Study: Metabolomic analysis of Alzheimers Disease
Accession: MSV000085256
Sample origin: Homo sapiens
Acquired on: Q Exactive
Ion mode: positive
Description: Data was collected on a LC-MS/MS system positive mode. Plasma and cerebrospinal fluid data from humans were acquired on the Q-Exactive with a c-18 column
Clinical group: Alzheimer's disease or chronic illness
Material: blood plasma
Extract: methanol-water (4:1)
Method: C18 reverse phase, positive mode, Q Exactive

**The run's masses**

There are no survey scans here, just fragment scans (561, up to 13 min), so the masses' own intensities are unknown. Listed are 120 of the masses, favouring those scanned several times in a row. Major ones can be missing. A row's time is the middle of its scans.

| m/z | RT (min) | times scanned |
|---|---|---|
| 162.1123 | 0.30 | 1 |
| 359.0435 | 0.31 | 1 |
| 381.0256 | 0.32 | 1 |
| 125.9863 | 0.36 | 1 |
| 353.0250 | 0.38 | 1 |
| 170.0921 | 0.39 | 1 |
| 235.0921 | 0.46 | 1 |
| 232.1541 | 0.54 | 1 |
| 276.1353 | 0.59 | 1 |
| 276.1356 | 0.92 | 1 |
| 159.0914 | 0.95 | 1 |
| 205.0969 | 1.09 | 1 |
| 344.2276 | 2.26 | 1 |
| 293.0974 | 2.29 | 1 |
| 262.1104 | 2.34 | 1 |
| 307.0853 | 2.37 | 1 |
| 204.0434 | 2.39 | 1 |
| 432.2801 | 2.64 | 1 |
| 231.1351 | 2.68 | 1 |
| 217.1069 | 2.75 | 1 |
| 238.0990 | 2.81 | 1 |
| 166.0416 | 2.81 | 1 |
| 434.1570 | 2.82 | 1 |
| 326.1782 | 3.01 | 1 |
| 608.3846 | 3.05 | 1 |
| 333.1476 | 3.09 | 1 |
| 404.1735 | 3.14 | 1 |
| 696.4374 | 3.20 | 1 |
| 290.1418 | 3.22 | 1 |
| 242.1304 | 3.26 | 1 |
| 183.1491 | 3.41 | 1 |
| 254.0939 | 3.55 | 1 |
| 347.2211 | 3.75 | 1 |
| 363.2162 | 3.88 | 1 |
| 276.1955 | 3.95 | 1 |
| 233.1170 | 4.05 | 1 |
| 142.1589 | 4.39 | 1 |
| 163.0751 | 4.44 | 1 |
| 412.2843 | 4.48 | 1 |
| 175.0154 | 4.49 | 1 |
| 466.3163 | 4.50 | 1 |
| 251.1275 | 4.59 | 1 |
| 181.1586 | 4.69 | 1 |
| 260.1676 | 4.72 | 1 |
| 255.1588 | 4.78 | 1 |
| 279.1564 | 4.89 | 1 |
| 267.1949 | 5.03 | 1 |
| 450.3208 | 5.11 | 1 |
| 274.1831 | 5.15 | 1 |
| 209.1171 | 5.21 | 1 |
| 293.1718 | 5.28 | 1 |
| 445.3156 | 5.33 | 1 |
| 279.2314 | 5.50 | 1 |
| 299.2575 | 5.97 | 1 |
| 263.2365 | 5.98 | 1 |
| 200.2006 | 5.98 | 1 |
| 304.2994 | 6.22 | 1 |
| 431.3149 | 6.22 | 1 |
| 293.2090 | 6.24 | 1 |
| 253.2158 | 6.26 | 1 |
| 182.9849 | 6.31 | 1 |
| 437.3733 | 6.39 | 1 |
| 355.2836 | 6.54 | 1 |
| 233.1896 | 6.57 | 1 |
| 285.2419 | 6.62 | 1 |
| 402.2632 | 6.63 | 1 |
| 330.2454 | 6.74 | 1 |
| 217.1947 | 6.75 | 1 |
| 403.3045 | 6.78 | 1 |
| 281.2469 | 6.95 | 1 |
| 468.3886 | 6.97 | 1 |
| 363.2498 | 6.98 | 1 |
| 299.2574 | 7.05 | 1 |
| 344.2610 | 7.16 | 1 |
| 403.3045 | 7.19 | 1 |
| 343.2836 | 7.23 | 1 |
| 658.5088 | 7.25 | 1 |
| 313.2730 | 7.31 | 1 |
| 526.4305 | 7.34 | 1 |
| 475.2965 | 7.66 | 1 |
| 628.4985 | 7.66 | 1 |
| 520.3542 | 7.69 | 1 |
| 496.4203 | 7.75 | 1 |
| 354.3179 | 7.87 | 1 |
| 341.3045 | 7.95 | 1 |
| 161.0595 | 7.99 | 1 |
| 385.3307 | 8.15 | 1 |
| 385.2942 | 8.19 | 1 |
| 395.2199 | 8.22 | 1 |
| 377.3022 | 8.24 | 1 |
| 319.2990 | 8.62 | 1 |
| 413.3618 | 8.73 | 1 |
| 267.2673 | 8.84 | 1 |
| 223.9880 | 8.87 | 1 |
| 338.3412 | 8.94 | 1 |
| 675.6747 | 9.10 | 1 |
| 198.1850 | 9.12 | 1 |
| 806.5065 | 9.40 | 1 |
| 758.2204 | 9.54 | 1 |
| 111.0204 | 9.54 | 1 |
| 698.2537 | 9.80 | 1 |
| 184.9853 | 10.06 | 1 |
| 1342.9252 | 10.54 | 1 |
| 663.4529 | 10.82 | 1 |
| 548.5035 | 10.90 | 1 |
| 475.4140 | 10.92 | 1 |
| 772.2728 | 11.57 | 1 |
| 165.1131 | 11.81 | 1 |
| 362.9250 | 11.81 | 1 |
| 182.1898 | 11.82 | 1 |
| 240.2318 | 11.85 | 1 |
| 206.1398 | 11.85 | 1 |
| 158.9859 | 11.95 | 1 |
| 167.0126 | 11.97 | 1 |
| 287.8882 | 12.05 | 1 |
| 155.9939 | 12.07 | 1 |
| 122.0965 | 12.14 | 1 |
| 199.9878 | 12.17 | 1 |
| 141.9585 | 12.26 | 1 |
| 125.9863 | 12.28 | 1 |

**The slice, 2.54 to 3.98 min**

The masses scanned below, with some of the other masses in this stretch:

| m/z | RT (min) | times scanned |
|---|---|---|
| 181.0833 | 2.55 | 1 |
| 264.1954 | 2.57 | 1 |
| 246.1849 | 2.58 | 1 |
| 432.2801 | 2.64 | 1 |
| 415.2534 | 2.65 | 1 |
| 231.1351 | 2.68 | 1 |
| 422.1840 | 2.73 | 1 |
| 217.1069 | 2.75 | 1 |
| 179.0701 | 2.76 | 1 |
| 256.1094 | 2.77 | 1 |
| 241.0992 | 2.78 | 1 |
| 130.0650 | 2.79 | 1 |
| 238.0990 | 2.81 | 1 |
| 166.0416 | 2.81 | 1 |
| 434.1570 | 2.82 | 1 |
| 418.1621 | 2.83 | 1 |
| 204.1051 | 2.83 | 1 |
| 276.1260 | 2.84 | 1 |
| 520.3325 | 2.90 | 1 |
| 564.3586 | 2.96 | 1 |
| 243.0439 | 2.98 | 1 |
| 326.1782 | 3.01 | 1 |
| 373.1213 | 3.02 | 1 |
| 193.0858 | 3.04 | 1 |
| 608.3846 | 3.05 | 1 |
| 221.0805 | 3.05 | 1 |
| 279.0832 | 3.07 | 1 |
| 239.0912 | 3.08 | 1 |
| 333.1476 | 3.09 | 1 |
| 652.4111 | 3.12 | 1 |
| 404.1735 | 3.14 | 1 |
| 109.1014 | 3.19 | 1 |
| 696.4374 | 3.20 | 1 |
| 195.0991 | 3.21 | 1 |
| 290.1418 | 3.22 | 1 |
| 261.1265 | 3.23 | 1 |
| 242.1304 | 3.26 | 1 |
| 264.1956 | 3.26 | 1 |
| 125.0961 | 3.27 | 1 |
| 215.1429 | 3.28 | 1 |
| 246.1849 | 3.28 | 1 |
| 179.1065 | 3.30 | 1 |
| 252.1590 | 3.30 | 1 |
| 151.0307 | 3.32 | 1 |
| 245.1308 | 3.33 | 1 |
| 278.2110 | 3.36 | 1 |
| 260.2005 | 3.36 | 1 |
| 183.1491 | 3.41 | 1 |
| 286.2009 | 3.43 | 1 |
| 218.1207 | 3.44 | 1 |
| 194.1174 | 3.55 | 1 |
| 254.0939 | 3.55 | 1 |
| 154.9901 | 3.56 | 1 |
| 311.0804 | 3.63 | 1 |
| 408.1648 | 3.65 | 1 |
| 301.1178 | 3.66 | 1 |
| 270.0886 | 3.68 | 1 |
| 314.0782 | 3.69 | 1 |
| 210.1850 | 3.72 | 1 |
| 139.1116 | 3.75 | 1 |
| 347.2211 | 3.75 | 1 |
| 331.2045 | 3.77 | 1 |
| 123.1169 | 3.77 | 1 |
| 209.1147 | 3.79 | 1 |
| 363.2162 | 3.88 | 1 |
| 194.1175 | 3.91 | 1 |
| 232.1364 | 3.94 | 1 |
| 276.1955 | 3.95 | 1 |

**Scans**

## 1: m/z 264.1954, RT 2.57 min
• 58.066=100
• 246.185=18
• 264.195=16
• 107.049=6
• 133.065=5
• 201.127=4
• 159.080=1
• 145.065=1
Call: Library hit: Desvenlafaxine; C16H25NO2; [M+H]+; CN(C)CC(c1ccc(O)cc1)C1(O)CCCCC1.
Peaks:
- 58.066 = C3H8N+ dimethyliminium
- 107.049 = C7H7O+
- 133.065 = C9H9O+
- 145.065 = C10H9O+
- 201.127 = C14H17O+
- 246.185 = C16H24NO+ (loss of H2O)
- 264.195 = C16H26NO2+ precursor

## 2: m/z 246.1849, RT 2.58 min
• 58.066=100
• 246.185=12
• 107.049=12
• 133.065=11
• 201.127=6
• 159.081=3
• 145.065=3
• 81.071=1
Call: Appears at about the same time as scan 1, and together they fit one molecule, C16H25NO2, as [M+H]+ there and [M+H-H2O]+ here. The ion is then C16H24NO+.
Peaks:
- 58.066 = C3H8N+
- 107.049 = C7H7O+
- 133.065 = C9H9O+
- 201.127 = C14H17O+ (loss of C2H7N)
- 246.185 = C16H24NO+ precursor

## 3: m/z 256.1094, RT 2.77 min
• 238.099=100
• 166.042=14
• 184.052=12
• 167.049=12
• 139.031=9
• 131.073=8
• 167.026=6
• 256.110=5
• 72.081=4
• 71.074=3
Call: [M+H]+ of Radafaxine (C13H18ClNO2); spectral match. CC1NC(C)(C)COC1(O)c1cccc(Cl)c1 Could also be hydroxybupropion (CC(NC(C)(C)CO)C(=O)c1cccc(Cl)c1).
Peaks:
- 72.081 = C4H10N+
- 139.031 = C8H8Cl+
- 166.042 = C9H9ClN+ (loss of C4H10O2)
- 167.026 = C9H8ClO+ (loss of C4H11NO)
- 167.049 = C9H10ClN+•
- 184.052 = C9H11ClNO+ (loss of C4H8O)
- 238.099 = C13H17ClNO+ (loss of H2O)
- 256.110 = C13H19ClNO2+ precursor

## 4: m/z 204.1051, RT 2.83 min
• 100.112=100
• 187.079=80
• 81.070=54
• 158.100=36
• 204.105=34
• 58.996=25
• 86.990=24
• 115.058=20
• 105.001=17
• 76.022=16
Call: Ion formula C9H18NO2S+; adduct and structure open. (p = 1.00).
Peaks:
- 58.996 = C2H3S+
- 76.022 = C2H6NS+
- 81.070 = C6H9+
- 86.990 = C3H3OS+
- 100.112 = C6H14N+
- 105.001 = C3H5O2S+ (loss of C6H13N)
- 115.058 = C6H11S+ (loss of C3H7NO2)
- 158.100 = C8H16NS+ (loss of CH2O2)
- 187.079 = C9H15O2S+ (loss of NH3)
- 204.105 = C9H18NO2S+ precursor

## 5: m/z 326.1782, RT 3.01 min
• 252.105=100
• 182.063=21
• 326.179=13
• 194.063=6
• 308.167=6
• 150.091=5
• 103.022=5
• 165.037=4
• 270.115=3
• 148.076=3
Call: Best ion formula, uncertain: C17H28NO3S+. (p = 0.56).
Peaks:
- 103.022 = C4H7OS+
- 150.091 = C9H12NO+
- 165.037 = C9H9OS+
- 182.063 = C9H12NOS+
- 194.063 = C10H12NOS+
- 252.105 = C13H18NO2S+ (loss of C4H10O)
- 308.167 = C17H26NO2S+ (loss of H2O)
- 326.179 = C17H28NO3S+ precursor

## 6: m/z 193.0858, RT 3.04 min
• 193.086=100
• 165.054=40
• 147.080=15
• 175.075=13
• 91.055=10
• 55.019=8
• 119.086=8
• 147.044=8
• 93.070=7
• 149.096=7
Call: Ion formula C11H13O3+; adduct and structure open. Possibly formed in the source. (p = 0.99).
Peaks:
- 55.019 = C3H3O+
- 91.055 = C7H7+
- 93.070 = C7H9+
- 119.086 = C9H11+ (loss of C2H2O3)
- 147.044 = C9H7O2+ (loss of C2H6O)
- 147.080 = C10H11O+ (loss of CH2O2)
- 149.096 = C10H13O+ (loss of CO2)
- 165.054 = C9H9O3+ (loss of C2H4)
- 175.075 = C11H11O2+ (loss of H2O)
- 193.086 = C11H13O3+ precursor

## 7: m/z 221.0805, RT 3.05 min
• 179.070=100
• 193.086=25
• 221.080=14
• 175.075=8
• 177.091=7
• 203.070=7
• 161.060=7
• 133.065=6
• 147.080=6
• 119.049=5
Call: Ion formula C12H13O4+; adduct and structure open. (p = 1.00).
Peaks:
- 119.049 = C8H7O+
- 133.065 = C9H9O+ (loss of C3H4O3)
- 147.080 = C10H11O+ (loss of C2H2O3)
- 161.060 = C10H9O2+ (loss of C2H4O2)
- 175.075 = C11H11O2+ (loss of CH2O2)
- 177.091 = C11H13O2+ (loss of CO2)
- 179.070 = C10H11O3+ (loss of C2H2O)
- 193.086 = C11H13O3+ (loss of CO)
- 203.070 = C12H11O3+ (loss of H2O)
- 221.080 = C12H13O4+ precursor

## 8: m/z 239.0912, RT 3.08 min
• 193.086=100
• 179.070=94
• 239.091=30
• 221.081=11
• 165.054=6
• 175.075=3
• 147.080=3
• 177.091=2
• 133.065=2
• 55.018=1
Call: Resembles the [M+H-H2O]+ spectrum of 3-hydroxy-4,6-nonadienoic acid (CCC=CC=CC(O)CC(=O)O, m/z 153.0910); the precursor differs by +C3H2O3. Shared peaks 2, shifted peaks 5. That gives C12H15O5+. The scaffold is a hypothesis.
Peaks:
- 55.018 = C3H3O+
- 165.054 = C9H9O3+ (loss of C3H6O2)
- 179.070 = C10H11O3+ (loss of C2H4O2)
- 193.086 = C11H13O3+ (loss of CH2O2)
- 221.081 = C12H13O4+ (loss of H2O)
- 239.091 = C12H15O5+ precursor

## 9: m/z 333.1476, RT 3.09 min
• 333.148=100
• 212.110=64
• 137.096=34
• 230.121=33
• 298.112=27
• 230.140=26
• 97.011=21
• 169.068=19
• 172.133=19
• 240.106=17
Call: Likely formula C14H24N2O5S ([M+H]+, ion C14H25N2O5S+). (p = 0.90). Likely class: Carboxylic acids and derivatives.
Chance of each structure for C14H24N2O5S [M+H]+:
- O=C(O)CCCCCCCC1NC(C(=O)NCC(=O)O)CS1 (in silico): 17%
- none of these: 83%
Peaks:
- 97.011 = C5H5S+
- 137.096 = C9H13O+
- 169.068 = C9H13OS+
- 172.133 = C9H18NO2+
- 212.110 = C11H18NOS+
- 230.121 = C11H20NO2S+
- 230.140 = C11H20NO4+
- 240.106 = C12H18NO2S+ (loss of C2H7NO3)
- 298.112 = C14H20NO4S+ (loss of H2O + NH3)
- 333.148 = C14H25N2O5S+ precursor

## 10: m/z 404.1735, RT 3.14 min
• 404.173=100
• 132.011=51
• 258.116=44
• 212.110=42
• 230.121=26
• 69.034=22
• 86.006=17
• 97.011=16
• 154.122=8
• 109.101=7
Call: The ion is best explained as C18H30NO7S+.
Peaks:
- 69.034 = C4H5O+
- 86.006 = C3H4NS+
- 97.011 = C5H5S+
- 109.101 = C8H13+
- 132.011 = C4H6NO2S+
- 154.122 = C9H16NO+
- 212.110 = C11H18NOS+
- 230.121 = C11H20NO2S+
- 258.116 = C12H20NO3S+
- 404.173 = C18H30NO7S+ precursor

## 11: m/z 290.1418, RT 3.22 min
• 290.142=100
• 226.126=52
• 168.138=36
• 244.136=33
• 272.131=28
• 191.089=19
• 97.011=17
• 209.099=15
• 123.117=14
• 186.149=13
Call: Likely formula C13H23NO4S ([M+H]+, ion C13H24NO4S+). (p = 0.92). Likely class: Carboxylic acids and derivatives.
Chance of each structure for C13H23NO4S [M+H]+:
- O=C(O)CCCCCCCCC1NC(C(=O)O)CS1 (in silico): 18%
- none of these: 82%
Peaks:
- 97.011 = C5H5S+
- 123.117 = C9H15+
- 168.138 = C10H18NO+
- 186.149 = C10H20NO2+
- 191.089 = C12H15S+
- 209.099 = C12H17OS+
- 226.126 = C12H20NOS+ (loss of CH2O2 + H2O)
- 244.136 = C12H22NO2S+ (loss of CH2O2)
- 272.131 = C13H22NO3S+ (loss of H2O)
- 290.142 = C13H24NO4S+ precursor

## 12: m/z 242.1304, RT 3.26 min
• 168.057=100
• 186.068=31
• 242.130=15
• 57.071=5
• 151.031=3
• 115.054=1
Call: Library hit: threo-Dihydrobupropion; C13H20ClNO; [M+H]+; CC(NC(C)(C)C)C(O)c1cccc(Cl)c1.
Peaks:
- 57.071 = C4H9+ (piece *C(C)(C)C)
- 115.054 = C9H7+
- 168.057 = C9H11ClN+ (loss of C4H10O)
- 186.068 = C9H13ClNO+ (piece *NC(C)C(O)c1cccc(Cl)c1)
- 242.130 = C13H21ClNO+ precursor

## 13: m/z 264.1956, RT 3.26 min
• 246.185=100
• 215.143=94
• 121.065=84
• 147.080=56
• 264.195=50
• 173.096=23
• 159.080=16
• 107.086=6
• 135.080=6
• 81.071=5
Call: Putatively N-Desmethylvenlafaxine (C16H25NO2, [M+H]+): O(C)c1ccc(C(CNC)C2(O)CCCCC2)cc1.
Peaks:
- 81.071 = C6H9+
- 107.086 = C8H11+
- 121.065 = C8H9O+
- 135.080 = C9H11O+
- 147.080 = C10H11O+
- 215.143 = C15H19O+
- 246.185 = C16H24NO+ (loss of H2O)
- 264.195 = C16H26NO2+ precursor

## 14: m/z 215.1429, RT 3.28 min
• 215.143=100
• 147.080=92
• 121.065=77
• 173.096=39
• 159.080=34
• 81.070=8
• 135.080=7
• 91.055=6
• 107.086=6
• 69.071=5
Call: Ion formula C15H19O+; adduct and structure open. (p = 1.00).
Peaks:
- 69.071 = C5H9+
- 81.070 = C6H9+
- 91.055 = C7H7+
- 107.086 = C8H11+
- 121.065 = C8H9O+ (loss of C7H10)
- 135.080 = C9H11O+ (loss of C6H8)
- 147.080 = C10H11O+ (loss of C5H8)
- 159.080 = C11H11O+ (loss of C4H8)
- 173.096 = C12H13O+ (loss of C3H6)
- 215.143 = C15H19O+ precursor

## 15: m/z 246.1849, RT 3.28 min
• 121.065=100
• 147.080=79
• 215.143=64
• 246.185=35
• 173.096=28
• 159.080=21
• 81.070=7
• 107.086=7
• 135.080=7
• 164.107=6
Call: Elutes with scan 13, and together they fit one molecule, C16H25NO2, as [M+H]+ there and [M+H-H2O]+ here. So this ion is probably C16H24NO+.
Peaks:
- 81.070 = C6H9+
- 107.086 = C8H11+
- 121.065 = C8H9O+
- 135.080 = C9H11O+
- 147.080 = C10H11O+ (loss of C6H13N)
- 159.080 = C11H11O+ (loss of C5H13N)
- 164.107 = C10H14NO+ (loss of C6H10)
- 173.096 = C12H13O+ (loss of C4H11N)
- 215.143 = C15H19O+ (loss of CH5N)
- 246.185 = C16H24NO+ precursor

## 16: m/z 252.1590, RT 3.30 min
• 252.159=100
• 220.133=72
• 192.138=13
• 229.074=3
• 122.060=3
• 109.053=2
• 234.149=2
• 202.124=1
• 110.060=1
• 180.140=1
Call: Likely formula C14H21NO3 ([M+H]+, ion C14H22NO3+). (p = 0.99).
Chance of each structure for C14H21NO3 [M+H]+:
- COC(=O)CCCCCCCc1ccc(O)cn1 (in silico): 10%
- none of these: 90%
Peaks:
- 122.060 = C7H8NO+
- 192.138 = C12H18NO+ (loss of C2H4O2)
- 220.133 = C13H18NO2+ (loss of CH4O)
- 252.159 = C14H22NO3+ precursor

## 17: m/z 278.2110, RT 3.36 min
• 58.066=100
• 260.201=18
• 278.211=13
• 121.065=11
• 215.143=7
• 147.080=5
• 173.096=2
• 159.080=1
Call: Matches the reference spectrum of Venlafaxine. Formula C17H27NO2, ion [M+H]+, structure COc1ccc(C(CN(C)C)C2(O)CCCCC2)cc1. Regioisomers cannot be ruled out by MS2.
Peaks:
- 58.066 = C3H8N+ dimethyliminium
- 121.065 = C8H9O+
- 147.080 = C10H11O+
- 215.143 = C15H19O+
- 260.201 = C17H26NO+ (loss of H2O)
- 278.211 = C17H28NO2+ precursor

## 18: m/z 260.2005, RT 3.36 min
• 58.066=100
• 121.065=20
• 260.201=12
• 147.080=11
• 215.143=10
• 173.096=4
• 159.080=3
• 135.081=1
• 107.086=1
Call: Elutes with scan 17, and together they fit one molecule, C17H27NO2, as [M+H]+ there and [M+H-H2O]+ here. The ion is then C17H26NO+.
Peaks:
- 58.066 = C3H8N+
- 121.065 = C8H9O+
- 147.080 = C10H11O+
- 215.143 = C15H19O+ (loss of C2H7N)
- 260.201 = C17H26NO+ precursor

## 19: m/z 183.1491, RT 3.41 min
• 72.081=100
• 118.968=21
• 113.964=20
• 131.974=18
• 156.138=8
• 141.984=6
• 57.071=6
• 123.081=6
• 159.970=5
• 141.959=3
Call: Likely formula C10H18N2O ([M+H]+, ion C10H19N2O+). (p = 0.96).
Peaks:
- 57.071 = C4H9+
- 72.081 = C4H10N+
- 123.081 = C8H11O+ (loss of C2H8N2)
- 156.138 = C9H18NO+ (loss of HCN)

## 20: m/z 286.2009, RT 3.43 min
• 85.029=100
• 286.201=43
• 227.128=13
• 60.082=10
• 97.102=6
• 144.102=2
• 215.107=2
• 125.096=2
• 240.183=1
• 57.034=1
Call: Ion formula C15H28NO4+; adduct and structure open. (p = 1.00).
Peaks:
- 60.082 = C3H10N+
- 85.029 = C4H5O2+
- 97.102 = C7H13+
- 227.128 = C12H19O4+ (loss of C3H9N)
- 286.201 = C15H28NO4+ precursor

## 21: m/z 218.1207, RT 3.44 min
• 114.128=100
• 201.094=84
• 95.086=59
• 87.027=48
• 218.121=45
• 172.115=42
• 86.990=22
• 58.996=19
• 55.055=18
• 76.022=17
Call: Likely formula C10H19NO2S ([M+H]+, ion C10H20NO2S+). (p = 1.00).
Chance of each structure for C10H19NO2S [M+H]+:
- 2-hexyl-1,3-thiazolidine-4-carboxylic acid, CCCCCCC1NC(C(=O)O)CS1: 38%
- none of these: 62%
Peaks:
- 55.055 = C4H7+
- 58.996 = C2H3S+
- 76.022 = C2H6NS+
- 86.990 = C3H3OS+
- 87.027 = C4H7S+
- 95.086 = C7H11+
- 114.128 = C7H16N+
- 172.115 = C9H18NS+ (loss of CH2O2)
- 201.094 = C10H17O2S+ (loss of NH3)
- 218.121 = C10H20NO2S+ precursor

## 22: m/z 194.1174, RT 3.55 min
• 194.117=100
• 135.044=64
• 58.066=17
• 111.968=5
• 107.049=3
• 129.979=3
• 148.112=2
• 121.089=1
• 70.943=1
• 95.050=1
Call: Tentatively (4-carboxyphenyl)methyl-trimethylazanium, C[N+](C)(C)Cc1ccc(C(=O)O)cc1 (C11H16NO2, [M]+). (p = 0.58).
Chance of each structure for C11H16NO2 [M]+:
- (4-carboxyphenyl)methyl-trimethylazanium, C[N+](C)(C)Cc1ccc(C(=O)O)cc1: 58%
- (3-carboxyphenyl)methyl-trimethylazanium, C[N+](C)(C)Cc1cccc(C(=O)O)c1: 6%
- none of these: 36%
Peaks:
- 58.066 = C3H8N+
- 107.049 = C7H7O+ (loss of C4H9NO)
- 135.044 = C8H7O2+ (loss of C3H9N)
- 194.117 = C11H16NO2+ precursor

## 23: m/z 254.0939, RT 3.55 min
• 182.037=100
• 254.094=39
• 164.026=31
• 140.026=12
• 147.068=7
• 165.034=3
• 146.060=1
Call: Best ion formula, uncertain: C13H17ClNO2+. (p = 0.70).
Peaks:
- 140.026 = C7H7ClN+
- 164.026 = C9H7ClN+ (loss of C4H10O2)
- 182.037 = C9H9ClNO+ (loss of C4H8O)
- 254.094 = C13H17ClNO2+ precursor

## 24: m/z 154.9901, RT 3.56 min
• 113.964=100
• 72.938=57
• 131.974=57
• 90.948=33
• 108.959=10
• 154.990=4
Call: Likely inorganic or metal-containing ion. (p = 0.80)

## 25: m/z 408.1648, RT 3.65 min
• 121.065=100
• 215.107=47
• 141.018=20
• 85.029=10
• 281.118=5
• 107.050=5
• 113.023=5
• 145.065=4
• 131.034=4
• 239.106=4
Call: Likely formula C20H22O8 ([M+NH4]+, ion C20H26NO8+). (p = 0.99). Likely class: Stilbenes.
Chance of each structure for C20H22O8 [M+NH4]+:
- O=C(O)C1OC(Oc2ccc(CCc3cccc(O)c3)cc2)C(O)C(O)C1O (in silico): 15%
- none of these: 85%
Peaks:
- 85.029 = C4H5O2+
- 107.050 = C7H7O+
- 113.023 = C5H5O3+
- 121.065 = C8H9O+
- 131.034 = C5H7O4+
- 141.018 = C6H5O4+
- 145.065 = C10H9O+
- 215.107 = C14H15O2+
- 239.106 = C16H15O2+
- 281.118 = C18H17O3+

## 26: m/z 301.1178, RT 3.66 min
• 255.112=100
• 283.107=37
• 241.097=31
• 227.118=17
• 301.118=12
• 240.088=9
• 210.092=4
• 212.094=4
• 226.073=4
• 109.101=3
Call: Likely formula C16H16N2O4 ([M+H]+, ion C16H17N2O4+). (p = 0.85).
Chance of each structure for C16H16N2O4 [M+H]+:
- C=CC1=C(C)C(=CC2=C(C)C(=CCC(=O)O)C(=O)N2)NC1=O (in silico): 5%
- C=CC1=C(C)C(=O)NC1=CC1=C(C)C(=CCC(=O)O)C(=O)N1 (in silico): 5%
- none of these: 90%
Peaks:
- 227.118 = C14H15N2O+ (loss of C2H2O3)
- 241.097 = C14H13N2O2+ (loss of C2H4O2)
- 255.112 = C15H15N2O2+ (loss of CH2O2)
- 283.107 = C16H15N2O3+ (loss of H2O)
- 301.118 = C16H17N2O4+ precursor

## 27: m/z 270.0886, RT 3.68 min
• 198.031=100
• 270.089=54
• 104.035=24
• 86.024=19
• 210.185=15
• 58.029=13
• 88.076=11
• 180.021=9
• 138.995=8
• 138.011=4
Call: Best ion formula, uncertain: C13H17ClNO3+. (p = 0.66).
Peaks:
- 58.029 = C2H4NO+
- 86.024 = C3H4NO2+
- 88.076 = C4H10NO+
- 104.035 = C3H6NO3+
- 138.011 = C7H5ClN+
- 138.995 = C7H4ClO+
- 180.021 = C9H7ClNO+ (loss of C4H10O2)
- 198.031 = C9H9ClNO2+ (loss of C4H8O)
- 270.089 = C13H17ClNO3+ precursor

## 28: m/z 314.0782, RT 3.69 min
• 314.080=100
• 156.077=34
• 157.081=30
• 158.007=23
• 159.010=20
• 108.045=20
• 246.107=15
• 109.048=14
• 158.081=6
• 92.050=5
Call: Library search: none. No formula scored well. Small ions: 156.077 C6H10N3O2+, 108.045 C6H6NO+, 92.050 C6H6N+.

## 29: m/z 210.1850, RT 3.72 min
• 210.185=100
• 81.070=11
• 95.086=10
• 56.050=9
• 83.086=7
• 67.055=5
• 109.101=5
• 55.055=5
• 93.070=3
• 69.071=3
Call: Ion formula C13H24NO+; adduct and structure open. (p = 0.99).
Chance of each structure for C13H25NO2 [M+H-H2O]+:
- 13-aminotridec-8-enoic acid, NCCCCC=CCCCCCCC(=O)O: 10%
- none of these: 90%
Peaks:
- 55.055 = C4H7+
- 56.050 = C3H6N+
- 67.055 = C5H7+
- 69.071 = C5H9+
- 81.070 = C6H9+
- 83.086 = C6H11+
- 93.070 = C7H9+
- 95.086 = C7H11+
- 109.101 = C8H13+
- 210.185 = C13H24NO+ precursor

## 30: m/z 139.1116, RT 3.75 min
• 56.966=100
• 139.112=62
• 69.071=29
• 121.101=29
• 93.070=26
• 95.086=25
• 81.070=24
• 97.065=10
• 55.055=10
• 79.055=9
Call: Ion formula C9H15O+; adduct and structure open. (p = 1.00).
Chance of each structure:
- Trans,cis-2,6-Nonadienal, CCC=CCCC=CC=O as [M+H]+: 10%
- 4-Hydroxynonenal, CCCCCC(O)C=CC=O as [M+H-H2O]+: 5%
- 2-prop-2-enylcyclohexan-1-one, C=CCC1CCCCC1=O as [M+H]+: 3%
- none of these: 82%
Peaks:
- 55.055 = C4H7+ (loss of C5H8O)
- 69.071 = C5H9+ (loss of C4H6O)
- 79.055 = C6H7+ (loss of C3H8O)
- 81.070 = C6H9+ (loss of C3H6O)
- 93.070 = C7H9+ (loss of C2H6O)
- 95.086 = C7H11+ (loss of C2H4O)
- 97.065 = C6H9O+ (loss of C3H6)
- 121.101 = C9H13+ (loss of H2O)
- 139.112 = C9H15O+ precursor

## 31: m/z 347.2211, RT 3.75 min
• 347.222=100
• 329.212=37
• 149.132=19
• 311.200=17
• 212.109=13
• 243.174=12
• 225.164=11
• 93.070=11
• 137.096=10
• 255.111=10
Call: Ion formula C21H31O4+; adduct and structure open. (p = 0.99).
Peaks:
- 93.070 = C7H9+
- 137.096 = C9H13O+
- 149.132 = C11H17+
- 225.164 = C17H21+
- 243.174 = C17H23O+
- 311.200 = C21H27O2+ (loss of 2 H2O)
- 329.212 = C21H29O3+ (loss of H2O)
- 347.222 = C21H31O4+ precursor

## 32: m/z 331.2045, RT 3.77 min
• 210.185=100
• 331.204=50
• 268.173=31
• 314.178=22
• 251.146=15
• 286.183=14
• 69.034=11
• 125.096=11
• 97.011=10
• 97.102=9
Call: Ion formula C16H31N2O3S+; adduct and structure open. (p = 0.96). Likely class: Carboxylic acids and derivatives.
Peaks:
- 69.034 = C4H5O+
- 97.011 = C5H5S+
- 97.102 = C7H13+
- 125.096 = C8H13O+
- 210.185 = C13H24NO+
- 251.146 = C15H23OS+
- 268.173 = C15H26NOS+ (loss of CH5NO2)
- 286.183 = C15H28NO2S+ (loss of CH3NO)
- 314.178 = C16H28NO3S+ (loss of NH3)
- 331.204 = C16H31N2O3S+ precursor

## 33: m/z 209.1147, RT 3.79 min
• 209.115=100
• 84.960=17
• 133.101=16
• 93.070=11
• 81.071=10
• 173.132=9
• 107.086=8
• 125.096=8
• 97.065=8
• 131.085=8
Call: Best ion formula, uncertain: C10H18NaO3+. This ion alone may not settle the call. (p = 0.68).
Peaks:
- 81.071 = C6H9+
- 93.070 = C7H9+
- 97.065 = C6H9O+
- 107.086 = C8H11+
- 125.096 = C8H13O+ (loss of C2H5NaO2)
- 131.085 = C10H11+
- 133.101 = C10H13+
- 209.115 = C10H18NaO3+ precursor

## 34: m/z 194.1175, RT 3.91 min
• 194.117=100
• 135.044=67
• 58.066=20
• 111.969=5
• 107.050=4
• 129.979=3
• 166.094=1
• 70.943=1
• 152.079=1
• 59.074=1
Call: Tentatively (4-carboxyphenyl)methyl-trimethylazanium, C[N+](C)(C)Cc1ccc(C(=O)O)cc1 (C11H16NO2, [M]+). (p = 0.58).
Chance of each structure for C11H16NO2 [M]+:
- (4-carboxyphenyl)methyl-trimethylazanium, C[N+](C)(C)Cc1ccc(C(=O)O)cc1: 58%
- (3-carboxyphenyl)methyl-trimethylazanium, C[N+](C)(C)Cc1cccc(C(=O)O)c1: 6%
- none of these: 36%
Peaks:
- 58.066 = C3H8N+
- 107.050 = C7H7O+ (loss of C4H9NO)
- 135.044 = C8H7O2+ (loss of C3H9N)
- 194.117 = C11H16NO2+ precursor

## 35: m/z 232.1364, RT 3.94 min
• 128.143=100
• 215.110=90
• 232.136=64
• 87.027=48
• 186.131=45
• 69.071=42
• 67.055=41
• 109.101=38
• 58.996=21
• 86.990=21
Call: [M+H]+ of C11H21NO2S, probably 2-heptyl-1,3-thiazolidine-4-carboxylic acid, CCCCCCCC1NC(C(=O)O)CS1. (p = 0.71). Likely class: Carboxylic acids and derivatives.
Chance of each structure for C11H21NO2S [M+H]+:
- 2-heptyl-1,3-thiazolidine-4-carboxylic acid, CCCCCCCC1NC(C(=O)O)CS1: 71%
- 2-heptan-3-yl-1,3-thiazolidine-4-carboxylic acid, CCCCC(CC)C1NC(C(=O)O)CS1: 3%
- none of these: 26%
Peaks:
- 58.996 = C2H3S+
- 67.055 = C5H7+
- 69.071 = C5H9+
- 86.990 = C3H3OS+
- 87.027 = C4H7S+
- 109.101 = C8H13+
- 128.143 = C8H18N+
- 186.131 = C10H20NS+ (loss of CH2O2)
- 215.110 = C11H19O2S+ (loss of NH3)
- 232.136 = C11H22NO2S+ precursor

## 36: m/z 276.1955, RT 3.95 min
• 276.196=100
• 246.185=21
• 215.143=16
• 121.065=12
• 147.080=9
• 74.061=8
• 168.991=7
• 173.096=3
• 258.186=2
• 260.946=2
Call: Ion formula C17H26NO2+; adduct and structure open. (p = 0.99).
Peaks:
- 74.061 = C3H8NO+
- 121.065 = C8H9O+
- 147.080 = C10H11O+
- 173.096 = C12H13O+
- 215.143 = C15H19O+ (loss of C2H7NO)
- 246.185 = C16H24NO+ (loss of CH2O)
- 258.186 = C17H24NO+ (loss of H2O)
- 276.196 = C17H26NO2+ precursor

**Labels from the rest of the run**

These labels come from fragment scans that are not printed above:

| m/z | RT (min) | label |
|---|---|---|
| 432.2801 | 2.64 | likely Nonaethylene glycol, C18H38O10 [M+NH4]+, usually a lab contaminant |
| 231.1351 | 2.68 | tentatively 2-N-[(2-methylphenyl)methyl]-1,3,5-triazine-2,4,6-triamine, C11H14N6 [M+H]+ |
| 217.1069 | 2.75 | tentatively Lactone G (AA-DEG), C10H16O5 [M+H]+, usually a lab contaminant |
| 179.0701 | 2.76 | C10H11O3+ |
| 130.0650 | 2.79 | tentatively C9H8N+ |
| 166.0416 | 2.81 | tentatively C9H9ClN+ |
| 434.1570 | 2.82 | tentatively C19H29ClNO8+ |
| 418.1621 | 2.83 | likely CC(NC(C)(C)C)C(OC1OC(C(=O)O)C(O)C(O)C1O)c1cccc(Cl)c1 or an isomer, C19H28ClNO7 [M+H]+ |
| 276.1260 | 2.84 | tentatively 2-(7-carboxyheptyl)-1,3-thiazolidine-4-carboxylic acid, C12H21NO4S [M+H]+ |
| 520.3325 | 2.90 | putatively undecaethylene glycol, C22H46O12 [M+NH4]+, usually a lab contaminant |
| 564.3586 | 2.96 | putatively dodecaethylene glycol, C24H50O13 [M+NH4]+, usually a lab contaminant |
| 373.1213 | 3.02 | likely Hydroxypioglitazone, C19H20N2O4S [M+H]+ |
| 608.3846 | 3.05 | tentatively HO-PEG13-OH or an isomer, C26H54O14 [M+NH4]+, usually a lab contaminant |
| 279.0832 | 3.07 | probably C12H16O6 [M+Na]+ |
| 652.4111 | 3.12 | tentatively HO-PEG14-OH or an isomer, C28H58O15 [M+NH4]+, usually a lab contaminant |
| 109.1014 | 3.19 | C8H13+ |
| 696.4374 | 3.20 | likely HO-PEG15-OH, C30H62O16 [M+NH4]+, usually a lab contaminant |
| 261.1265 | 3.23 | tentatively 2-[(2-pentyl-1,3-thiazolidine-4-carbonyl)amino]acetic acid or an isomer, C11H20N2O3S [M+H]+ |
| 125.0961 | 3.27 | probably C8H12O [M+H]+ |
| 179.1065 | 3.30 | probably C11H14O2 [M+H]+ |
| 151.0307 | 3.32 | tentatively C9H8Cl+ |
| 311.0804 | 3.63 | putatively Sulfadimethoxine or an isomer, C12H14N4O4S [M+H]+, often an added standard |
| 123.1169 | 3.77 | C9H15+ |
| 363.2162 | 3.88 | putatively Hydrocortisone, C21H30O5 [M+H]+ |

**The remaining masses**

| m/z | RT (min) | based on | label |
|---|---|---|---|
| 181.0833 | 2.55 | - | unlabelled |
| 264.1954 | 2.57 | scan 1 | putatively Desvenlafaxine, C16H25NO2 [M+H]+ |
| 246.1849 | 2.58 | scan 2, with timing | probably [M+H-H2O]+ of the molecule that gives 264.1954 (putatively Desvenlafaxine) |
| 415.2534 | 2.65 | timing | probably [M+H]+ of the molecule that gives 432.2801 (likely Nonaethylene glycol), usually a lab contaminant |
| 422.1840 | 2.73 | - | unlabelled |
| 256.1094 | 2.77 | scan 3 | putatively Radafaxine or an isomer, C13H18ClNO2 [M+H]+ |
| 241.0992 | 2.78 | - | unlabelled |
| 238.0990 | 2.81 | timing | probably [M+H-H2O]+ of the molecule that gives 256.1094 (putatively Radafaxine or an isomer) |
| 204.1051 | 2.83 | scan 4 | C9H18NO2S+ |
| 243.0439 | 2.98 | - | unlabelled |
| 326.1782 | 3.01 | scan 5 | tentatively C17H28NO3S+ |
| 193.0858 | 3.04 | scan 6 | C11H13O3+ |
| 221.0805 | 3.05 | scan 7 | C12H13O4+ |
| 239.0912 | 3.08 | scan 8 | C12H15O5+ |
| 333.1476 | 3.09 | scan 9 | probably C14H24N2O5S [M+H]+ |
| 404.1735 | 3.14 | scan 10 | C18H30NO7S+ |
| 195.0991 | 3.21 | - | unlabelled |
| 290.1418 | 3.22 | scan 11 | probably C13H23NO4S [M+H]+ |
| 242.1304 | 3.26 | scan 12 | putatively threo-Dihydrobupropion, C13H20ClNO [M+H]+ |
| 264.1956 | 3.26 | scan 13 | putatively N-Desmethylvenlafaxine, C16H25NO2 [M+H]+ |
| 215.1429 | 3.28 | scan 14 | C15H19O+ |
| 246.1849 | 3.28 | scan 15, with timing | probably [M+H-H2O]+ of the molecule that gives 264.1956 (putatively N-Desmethylvenlafaxine) |
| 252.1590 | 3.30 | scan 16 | probably C14H21NO3 [M+H]+ |
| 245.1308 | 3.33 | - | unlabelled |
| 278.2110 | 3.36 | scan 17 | putatively Venlafaxine, C17H27NO2 [M+H]+ |
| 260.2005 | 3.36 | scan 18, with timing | probably [M+H-H2O]+ of the molecule that gives 278.2110 (putatively Venlafaxine) |
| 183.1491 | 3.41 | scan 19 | probably C10H18N2O [M+H]+ |
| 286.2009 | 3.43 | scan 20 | C15H28NO4+ |
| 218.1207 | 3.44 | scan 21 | probably C10H19NO2S [M+H]+ |
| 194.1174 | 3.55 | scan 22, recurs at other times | tentatively (4-carboxyphenyl)methyl-trimethylazanium, C11H16NO2 [M]+, usually a lab contaminant (perhaps background, or a peak's tail) |
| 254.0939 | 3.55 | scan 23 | tentatively C13H17ClNO2+ |
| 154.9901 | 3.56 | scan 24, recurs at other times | probably an inorganic or metal-containing ion (perhaps background, or a peak's tail) |
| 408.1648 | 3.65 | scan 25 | probably C20H22O8 [M+NH4]+ |
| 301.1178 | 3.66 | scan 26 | probably C16H16N2O4 [M+H]+ |
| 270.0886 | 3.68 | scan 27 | tentatively C13H17ClNO3+ |
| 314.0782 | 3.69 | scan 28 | unlabelled |
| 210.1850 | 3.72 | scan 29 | C13H24NO+ |
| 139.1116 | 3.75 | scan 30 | C9H15O+ |
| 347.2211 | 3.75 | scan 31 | C21H31O4+ |
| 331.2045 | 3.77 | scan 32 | C16H31N2O3S+ |
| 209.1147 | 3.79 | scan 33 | tentatively C10H18NaO3+ |
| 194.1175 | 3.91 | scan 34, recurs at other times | tentatively (4-carboxyphenyl)methyl-trimethylazanium, C11H16NO2 [M]+, usually a lab contaminant (perhaps background, or a peak's tail) |
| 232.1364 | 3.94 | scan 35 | likely 2-heptyl-1,3-thiazolidine-4-carboxylic acid, C11H21NO2S [M+H]+ |
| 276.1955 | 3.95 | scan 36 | C17H26NO2+ |

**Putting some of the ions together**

- At 2.57 min, 2 masses probably come from one molecule, putatively Desvenlafaxine (C16H25NO2): 264.1954 [M+H]+ and 246.1849 [M+H-H2O]+.
- At 2.64 min, 2 masses probably come from one molecule, likely Nonaethylene glycol (C18H38O10), usually a lab contaminant: 432.2801 [M+NH4]+ and 415.2534 [M+H]+.
- At 2.77 min, 2 masses probably come from one molecule, putatively Radafaxine or an isomer (C13H18ClNO2): 256.1094 [M+H]+ and 238.0990 [M+H-H2O]+.
- At 3.26 min, 2 masses probably come from one molecule, putatively N-Desmethylvenlafaxine (C16H25NO2): 264.1956 [M+H]+ and 246.1849 [M+H-H2O]+.
- At 3.36 min, 2 masses probably come from one molecule, putatively Venlafaxine (C17H27NO2): 278.2110 [M+H]+ and 260.2005 [M+H-H2O]+.